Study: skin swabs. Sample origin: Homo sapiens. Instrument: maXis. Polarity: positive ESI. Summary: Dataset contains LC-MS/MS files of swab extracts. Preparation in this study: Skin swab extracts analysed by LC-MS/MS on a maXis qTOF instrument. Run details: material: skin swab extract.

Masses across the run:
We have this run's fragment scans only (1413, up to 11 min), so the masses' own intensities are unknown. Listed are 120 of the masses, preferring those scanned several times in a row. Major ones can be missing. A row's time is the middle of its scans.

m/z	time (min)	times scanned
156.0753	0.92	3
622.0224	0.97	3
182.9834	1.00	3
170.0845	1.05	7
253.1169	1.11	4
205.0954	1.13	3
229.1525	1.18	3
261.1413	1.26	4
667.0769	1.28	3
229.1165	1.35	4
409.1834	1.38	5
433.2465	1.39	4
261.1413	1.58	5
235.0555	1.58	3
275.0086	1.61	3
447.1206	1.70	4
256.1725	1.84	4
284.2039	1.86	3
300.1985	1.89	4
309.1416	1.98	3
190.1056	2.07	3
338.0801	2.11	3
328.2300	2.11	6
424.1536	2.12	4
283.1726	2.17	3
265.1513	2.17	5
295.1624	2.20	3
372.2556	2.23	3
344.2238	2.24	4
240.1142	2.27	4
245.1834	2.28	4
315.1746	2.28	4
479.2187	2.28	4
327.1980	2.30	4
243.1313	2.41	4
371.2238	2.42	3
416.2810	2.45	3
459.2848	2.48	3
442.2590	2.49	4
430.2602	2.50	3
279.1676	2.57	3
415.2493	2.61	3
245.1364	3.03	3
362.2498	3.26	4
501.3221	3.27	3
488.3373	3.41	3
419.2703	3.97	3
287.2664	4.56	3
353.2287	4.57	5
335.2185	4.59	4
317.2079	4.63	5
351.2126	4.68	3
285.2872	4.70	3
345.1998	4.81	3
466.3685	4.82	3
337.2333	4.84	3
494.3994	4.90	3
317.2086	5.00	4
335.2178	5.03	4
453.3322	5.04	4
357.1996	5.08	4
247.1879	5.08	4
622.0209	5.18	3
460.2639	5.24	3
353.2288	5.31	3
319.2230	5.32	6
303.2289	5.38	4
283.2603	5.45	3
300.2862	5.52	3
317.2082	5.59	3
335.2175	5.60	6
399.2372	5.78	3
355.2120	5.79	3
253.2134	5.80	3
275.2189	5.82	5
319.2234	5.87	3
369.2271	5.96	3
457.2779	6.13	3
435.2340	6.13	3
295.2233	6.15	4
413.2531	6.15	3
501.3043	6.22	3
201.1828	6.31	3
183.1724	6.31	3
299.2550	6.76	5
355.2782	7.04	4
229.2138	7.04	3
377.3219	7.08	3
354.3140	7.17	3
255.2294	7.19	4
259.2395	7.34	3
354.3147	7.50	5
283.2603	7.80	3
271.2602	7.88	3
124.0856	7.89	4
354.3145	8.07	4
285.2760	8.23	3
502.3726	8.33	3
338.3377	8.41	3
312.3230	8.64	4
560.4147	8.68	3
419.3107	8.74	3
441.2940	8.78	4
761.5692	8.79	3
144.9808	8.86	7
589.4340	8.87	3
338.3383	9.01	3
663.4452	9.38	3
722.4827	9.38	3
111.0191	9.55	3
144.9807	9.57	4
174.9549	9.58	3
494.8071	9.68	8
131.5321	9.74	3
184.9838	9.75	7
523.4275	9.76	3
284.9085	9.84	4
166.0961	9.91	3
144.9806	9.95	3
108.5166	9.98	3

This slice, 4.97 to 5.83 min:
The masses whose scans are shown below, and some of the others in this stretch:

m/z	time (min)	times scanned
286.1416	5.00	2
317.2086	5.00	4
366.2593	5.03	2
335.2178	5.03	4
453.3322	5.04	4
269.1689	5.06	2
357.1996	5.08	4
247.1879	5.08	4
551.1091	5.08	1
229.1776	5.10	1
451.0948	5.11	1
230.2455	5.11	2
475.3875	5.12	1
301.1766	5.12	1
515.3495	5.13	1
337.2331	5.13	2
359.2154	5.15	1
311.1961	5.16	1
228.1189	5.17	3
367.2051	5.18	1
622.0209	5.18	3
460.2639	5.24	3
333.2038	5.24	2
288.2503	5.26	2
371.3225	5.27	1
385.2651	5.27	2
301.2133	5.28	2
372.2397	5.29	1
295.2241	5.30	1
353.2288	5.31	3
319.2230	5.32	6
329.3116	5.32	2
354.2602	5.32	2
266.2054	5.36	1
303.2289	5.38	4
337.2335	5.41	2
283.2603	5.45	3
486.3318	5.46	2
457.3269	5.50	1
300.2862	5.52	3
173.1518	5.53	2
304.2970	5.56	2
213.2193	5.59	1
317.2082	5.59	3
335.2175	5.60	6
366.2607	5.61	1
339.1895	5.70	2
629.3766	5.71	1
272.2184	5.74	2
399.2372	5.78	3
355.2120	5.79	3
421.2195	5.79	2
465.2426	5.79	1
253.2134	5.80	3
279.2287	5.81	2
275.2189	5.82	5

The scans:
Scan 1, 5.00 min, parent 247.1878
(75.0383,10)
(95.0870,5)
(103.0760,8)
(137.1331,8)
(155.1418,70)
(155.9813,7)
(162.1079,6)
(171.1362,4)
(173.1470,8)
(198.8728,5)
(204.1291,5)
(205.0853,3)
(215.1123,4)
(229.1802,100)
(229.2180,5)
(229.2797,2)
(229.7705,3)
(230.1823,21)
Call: A weak lead: MG 10:0, C13H26O4, [M+H]+. This scan alone may not settle the call.
Peak assignments: 95.0870 C7H11+; 103.0760 C5H11O2+; 137.1331 C10H17+; 155.1418 C10H19O+ (C3H8O3 lost); 229.1802 C13H25O3+ (H2O lost)

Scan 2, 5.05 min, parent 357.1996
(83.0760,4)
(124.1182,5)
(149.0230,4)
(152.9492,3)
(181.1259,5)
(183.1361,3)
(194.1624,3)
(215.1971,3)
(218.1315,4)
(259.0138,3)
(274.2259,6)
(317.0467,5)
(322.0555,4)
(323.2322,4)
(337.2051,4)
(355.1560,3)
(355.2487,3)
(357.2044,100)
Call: Ion formula probably C20H30NaO4+. This scan alone may not settle the call.

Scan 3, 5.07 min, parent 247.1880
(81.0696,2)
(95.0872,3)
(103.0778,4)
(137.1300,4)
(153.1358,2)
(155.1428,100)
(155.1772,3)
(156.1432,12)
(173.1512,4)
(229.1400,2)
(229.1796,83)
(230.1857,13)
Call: A weak lead: MG 10:0, C13H26O4, [M+H]+.
Peak assignments: 155.1428 C10H19O+ (C3H8O3 lost); 229.1796 C13H25O3+ (H2O lost)

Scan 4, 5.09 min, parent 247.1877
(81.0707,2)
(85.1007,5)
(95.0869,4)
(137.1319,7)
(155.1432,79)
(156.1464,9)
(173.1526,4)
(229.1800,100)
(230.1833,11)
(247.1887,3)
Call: A weak lead: MG 10:0, C13H26O4, [M+H]+.
Peak assignments: 85.1007 C6H13+; 95.0869 C7H11+; 137.1319 C10H17+; 155.1432 C10H19O+ (C3H8O3 lost); 173.1526 C10H21O2+ (C3H6O2 lost); 229.1800 C13H25O3+ (H2O lost); 247.1887 C13H27O4+ precursor

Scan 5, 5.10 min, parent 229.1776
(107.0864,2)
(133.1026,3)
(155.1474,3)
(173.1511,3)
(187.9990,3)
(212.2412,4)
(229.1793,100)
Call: Ion formula probably C13H25O3+. This scan alone may not settle the call.

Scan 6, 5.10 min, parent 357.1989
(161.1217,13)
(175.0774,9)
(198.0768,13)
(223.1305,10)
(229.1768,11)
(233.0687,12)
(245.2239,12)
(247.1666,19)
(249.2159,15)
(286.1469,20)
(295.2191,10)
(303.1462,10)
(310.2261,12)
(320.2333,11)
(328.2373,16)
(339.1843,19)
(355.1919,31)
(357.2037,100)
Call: Ion formula probably C20H30NaO4+. This scan alone may not settle the call.

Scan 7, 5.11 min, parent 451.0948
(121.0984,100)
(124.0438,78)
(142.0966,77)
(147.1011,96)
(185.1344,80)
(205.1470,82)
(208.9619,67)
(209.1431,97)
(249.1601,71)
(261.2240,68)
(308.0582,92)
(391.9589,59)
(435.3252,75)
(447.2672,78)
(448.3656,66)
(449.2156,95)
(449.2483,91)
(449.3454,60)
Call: Ion formula probably C22H20NaO9+. Another ion of the same compound would help confirm this. Much of the strong signal is not assigned to this ion.

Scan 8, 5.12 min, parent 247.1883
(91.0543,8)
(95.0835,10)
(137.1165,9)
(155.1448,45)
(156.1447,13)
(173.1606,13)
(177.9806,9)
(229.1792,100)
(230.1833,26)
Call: Probably MG 10:0, C13H26O4, as [M+H]+. This scan alone may not settle the call.
Peak assignments: 91.0543 C7H7+; 95.0835 C7H11+; 229.1792 C13H25O3+ (H2O lost)

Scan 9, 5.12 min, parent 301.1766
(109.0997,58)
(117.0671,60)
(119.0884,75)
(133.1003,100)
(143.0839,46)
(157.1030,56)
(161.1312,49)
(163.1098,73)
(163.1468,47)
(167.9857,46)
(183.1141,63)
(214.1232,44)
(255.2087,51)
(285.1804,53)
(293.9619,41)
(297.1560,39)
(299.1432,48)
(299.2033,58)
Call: Ion formula probably C19H25O3+. This scan alone may not settle the call.

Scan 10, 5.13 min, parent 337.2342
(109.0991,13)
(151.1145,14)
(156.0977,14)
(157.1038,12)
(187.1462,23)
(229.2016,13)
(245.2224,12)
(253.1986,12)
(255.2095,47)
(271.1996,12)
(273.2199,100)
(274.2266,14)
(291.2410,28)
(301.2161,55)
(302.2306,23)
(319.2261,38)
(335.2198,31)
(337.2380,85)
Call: Ion formula probably C20H33O4+.
Peak assignments: 109.0991 C8H13+; 187.1462 C14H19+; 255.2095 C19H27+; 273.2199 C19H29O+ (CH2O2 + H2O lost); 301.2161 C20H29O2+ (2 H2O lost); 319.2261 C20H31O3+ (H2O lost); 337.2380 C20H33O4+ precursor

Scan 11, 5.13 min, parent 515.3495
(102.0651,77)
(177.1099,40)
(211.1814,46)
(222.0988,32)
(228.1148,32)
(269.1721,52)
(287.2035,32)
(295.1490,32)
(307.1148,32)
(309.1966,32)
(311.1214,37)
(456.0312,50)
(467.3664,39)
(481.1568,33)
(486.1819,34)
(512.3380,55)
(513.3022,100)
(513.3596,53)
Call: Appears at about the same time as scan 8, and the two masses fit one molecule, C13H26O4, as [M+H]+ there and [2M+Na]+ here. So this ion is probably C26H52NaO8+.

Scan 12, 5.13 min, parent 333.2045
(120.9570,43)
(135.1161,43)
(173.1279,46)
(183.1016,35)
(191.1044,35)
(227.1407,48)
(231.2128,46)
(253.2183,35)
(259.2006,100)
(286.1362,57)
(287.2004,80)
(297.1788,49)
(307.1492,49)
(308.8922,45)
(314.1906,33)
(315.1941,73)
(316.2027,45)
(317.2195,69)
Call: C20H29O4+; most likely C20H28O4 as [M+H]+. No structure assigned.

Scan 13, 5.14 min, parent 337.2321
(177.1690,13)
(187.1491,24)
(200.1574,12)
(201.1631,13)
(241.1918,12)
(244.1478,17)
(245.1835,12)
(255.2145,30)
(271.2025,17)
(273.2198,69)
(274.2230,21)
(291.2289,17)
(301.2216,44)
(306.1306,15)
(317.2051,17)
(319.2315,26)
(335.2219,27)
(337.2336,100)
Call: Ion formula probably C20H31O4+. The selected precursor is its M+2 isotope peak.

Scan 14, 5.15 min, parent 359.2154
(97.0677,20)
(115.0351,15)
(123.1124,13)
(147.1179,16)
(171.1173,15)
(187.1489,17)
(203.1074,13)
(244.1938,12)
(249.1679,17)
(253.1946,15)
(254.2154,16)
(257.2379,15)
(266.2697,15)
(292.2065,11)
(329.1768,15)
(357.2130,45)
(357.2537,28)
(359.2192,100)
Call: Ion formula probably C20H32NaO4+. This scan alone may not settle the call.

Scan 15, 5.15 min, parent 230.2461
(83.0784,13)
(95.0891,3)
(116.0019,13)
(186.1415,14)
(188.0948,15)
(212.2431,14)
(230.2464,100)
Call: Ion formula probably C14H32NO+. This scan alone may not settle the call.

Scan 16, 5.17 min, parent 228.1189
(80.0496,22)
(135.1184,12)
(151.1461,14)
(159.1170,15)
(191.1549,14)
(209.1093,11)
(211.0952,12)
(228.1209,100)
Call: Ion formula probably C9H19NNaO4+. Another ion of the same compound would help confirm this.

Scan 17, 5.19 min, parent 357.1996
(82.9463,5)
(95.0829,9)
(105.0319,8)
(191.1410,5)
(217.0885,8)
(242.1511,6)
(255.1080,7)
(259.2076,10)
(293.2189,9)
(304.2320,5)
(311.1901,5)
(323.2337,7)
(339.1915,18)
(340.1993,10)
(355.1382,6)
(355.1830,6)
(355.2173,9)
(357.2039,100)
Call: Ion formula probably C20H30NaO4+. This scan alone may not settle the call.

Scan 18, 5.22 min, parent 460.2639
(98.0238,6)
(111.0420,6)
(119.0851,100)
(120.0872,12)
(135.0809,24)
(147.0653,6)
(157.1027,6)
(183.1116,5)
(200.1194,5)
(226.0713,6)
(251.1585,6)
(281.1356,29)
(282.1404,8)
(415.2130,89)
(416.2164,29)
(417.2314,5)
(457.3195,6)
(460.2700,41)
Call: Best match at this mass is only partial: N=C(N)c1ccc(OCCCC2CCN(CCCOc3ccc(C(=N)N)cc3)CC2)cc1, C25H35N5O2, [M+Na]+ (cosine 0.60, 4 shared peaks).

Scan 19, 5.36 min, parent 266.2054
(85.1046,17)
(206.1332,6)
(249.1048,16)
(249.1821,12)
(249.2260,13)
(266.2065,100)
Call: The ion is C14H29NNaO2+. Another ion of the same compound would help confirm this.

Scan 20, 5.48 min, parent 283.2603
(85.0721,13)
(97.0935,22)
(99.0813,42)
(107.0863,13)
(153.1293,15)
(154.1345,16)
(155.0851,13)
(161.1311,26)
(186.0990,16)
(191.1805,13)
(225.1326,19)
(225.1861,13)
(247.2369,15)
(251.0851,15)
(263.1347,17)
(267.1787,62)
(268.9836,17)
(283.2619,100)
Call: Ion formula probably C18H35O2+. This scan alone may not settle the call. Much of the strong signal is not assigned to this ion.

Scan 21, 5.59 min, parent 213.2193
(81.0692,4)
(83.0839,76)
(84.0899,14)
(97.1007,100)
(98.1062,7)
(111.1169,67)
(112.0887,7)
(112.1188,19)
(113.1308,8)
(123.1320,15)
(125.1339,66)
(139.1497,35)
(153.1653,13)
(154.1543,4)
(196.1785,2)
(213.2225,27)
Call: C14H29O+; most likely C14H28O as [M+H]+. No structure assigned.
Peak assignments: 81.0692 C6H9+; 83.0839 C6H11+; 97.1007 C7H13+; 111.1169 C8H15+; 113.1308 C8H17+; 125.1339 C9H17+ (C5H12O lost); 139.1497 C10H19+ (C4H10O lost); 153.1653 C11H21+ (C3H8O lost); 213.2225 C14H29O+ precursor

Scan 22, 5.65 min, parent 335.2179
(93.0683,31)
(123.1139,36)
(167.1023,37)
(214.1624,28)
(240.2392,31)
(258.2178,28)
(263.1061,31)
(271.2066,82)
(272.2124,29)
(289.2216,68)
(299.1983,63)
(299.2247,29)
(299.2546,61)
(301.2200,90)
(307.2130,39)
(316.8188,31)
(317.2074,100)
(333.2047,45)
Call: Precursor loses H2O to 317.2074, 2 H2O to 299.1983.

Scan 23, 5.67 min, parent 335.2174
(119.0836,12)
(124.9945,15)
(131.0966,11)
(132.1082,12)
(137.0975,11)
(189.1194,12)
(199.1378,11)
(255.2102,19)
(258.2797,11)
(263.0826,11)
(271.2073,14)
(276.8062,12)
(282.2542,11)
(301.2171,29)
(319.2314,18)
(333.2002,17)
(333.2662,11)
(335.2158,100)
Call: By mass alone: 137.0975 C9H13O+.

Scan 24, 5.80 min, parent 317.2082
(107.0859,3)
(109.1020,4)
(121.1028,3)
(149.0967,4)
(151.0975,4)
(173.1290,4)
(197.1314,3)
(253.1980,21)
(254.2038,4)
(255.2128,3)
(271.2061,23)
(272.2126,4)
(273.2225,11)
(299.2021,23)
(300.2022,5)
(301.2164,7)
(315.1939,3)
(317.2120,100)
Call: C20H29O3+; most likely C20H28O3 as [M+H]+. No structure assigned.
Peak assignments: 107.0859 C8H11+; 109.1020 C8H13+; 121.1028 C9H13+; 149.0967 C10H13O+; 197.1314 C15H17+; 255.2128 C19H27+ (CH2O3 lost); 271.2061 C19H27O+ (CH2O2 lost); 273.2225 C19H29O+ (CO2 lost); 299.2021 C20H27O2+ (H2O lost); 317.2120 C20H29O3+ precursor

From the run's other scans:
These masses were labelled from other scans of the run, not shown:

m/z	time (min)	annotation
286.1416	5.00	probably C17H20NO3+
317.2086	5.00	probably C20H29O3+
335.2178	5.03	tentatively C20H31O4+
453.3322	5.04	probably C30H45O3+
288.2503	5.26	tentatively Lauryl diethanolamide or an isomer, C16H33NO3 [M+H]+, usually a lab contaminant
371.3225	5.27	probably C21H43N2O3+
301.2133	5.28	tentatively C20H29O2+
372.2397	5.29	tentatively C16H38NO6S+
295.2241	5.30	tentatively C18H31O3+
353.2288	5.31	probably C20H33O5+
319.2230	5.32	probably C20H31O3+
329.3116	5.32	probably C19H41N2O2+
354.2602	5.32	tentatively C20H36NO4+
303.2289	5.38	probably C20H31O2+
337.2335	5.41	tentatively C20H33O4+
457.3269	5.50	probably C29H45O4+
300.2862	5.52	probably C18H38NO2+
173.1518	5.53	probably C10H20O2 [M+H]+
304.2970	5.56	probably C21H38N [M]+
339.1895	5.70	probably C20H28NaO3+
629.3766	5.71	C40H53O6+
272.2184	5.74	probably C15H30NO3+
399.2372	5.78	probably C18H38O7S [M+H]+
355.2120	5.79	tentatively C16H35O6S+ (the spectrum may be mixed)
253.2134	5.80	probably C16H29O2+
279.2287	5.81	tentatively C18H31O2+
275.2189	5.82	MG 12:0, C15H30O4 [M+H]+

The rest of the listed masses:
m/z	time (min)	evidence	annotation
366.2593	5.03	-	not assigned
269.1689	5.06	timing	probably [M+Na]+ of the molecule that gives 247.1879 (likely MG 10:0)
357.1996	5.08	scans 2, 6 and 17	tentatively C20H30NaO4+
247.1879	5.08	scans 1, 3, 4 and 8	likely MG 10:0, C13H26O4 [M+H]+
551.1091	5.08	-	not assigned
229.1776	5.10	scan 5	tentatively C13H25O3+
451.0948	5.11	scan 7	tentatively C22H20NaO9+ (the spectrum may be mixed)
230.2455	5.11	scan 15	tentatively C14H32NO+
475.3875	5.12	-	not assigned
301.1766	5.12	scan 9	tentatively C19H25O3+
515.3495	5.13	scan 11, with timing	probably [2M+Na]+ of the molecule that gives 247.1879 (likely MG 10:0)
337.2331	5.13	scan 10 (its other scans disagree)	tentatively C20H33O4+
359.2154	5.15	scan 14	tentatively C20H32NaO4+
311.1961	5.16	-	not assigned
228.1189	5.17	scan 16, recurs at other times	tentatively C9H19NNaO4+ (perhaps background, or a peak's tail)
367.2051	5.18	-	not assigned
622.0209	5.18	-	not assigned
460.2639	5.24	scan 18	not assigned
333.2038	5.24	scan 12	probably C20H28O4 [M+H]+
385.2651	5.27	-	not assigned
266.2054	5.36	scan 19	probably C14H29NNaO2+
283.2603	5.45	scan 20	tentatively C18H35O2+ (the spectrum may be mixed)
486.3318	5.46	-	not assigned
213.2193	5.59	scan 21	probably C14H28O [M+H]+
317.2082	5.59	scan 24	probably C20H28O3 [M+H]+
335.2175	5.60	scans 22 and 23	not assigned
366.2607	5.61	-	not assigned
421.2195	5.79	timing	probably [M+Na]+ of the molecule that gives 399.2372 (C18H38O7S)
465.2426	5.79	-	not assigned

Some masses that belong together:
- At 5.08 min, 3 masses probably come from one molecule, likely MG 10:0 (C13H26O4): 247.1879 [M+H]+, 269.1689 [M+Na]+ and 515.3495 [2M+Na]+.
- At 5.78 min, 2 masses probably come from one molecule, C18H38O7S: 399.2372 [M+H]+ and 421.2195 [M+Na]+.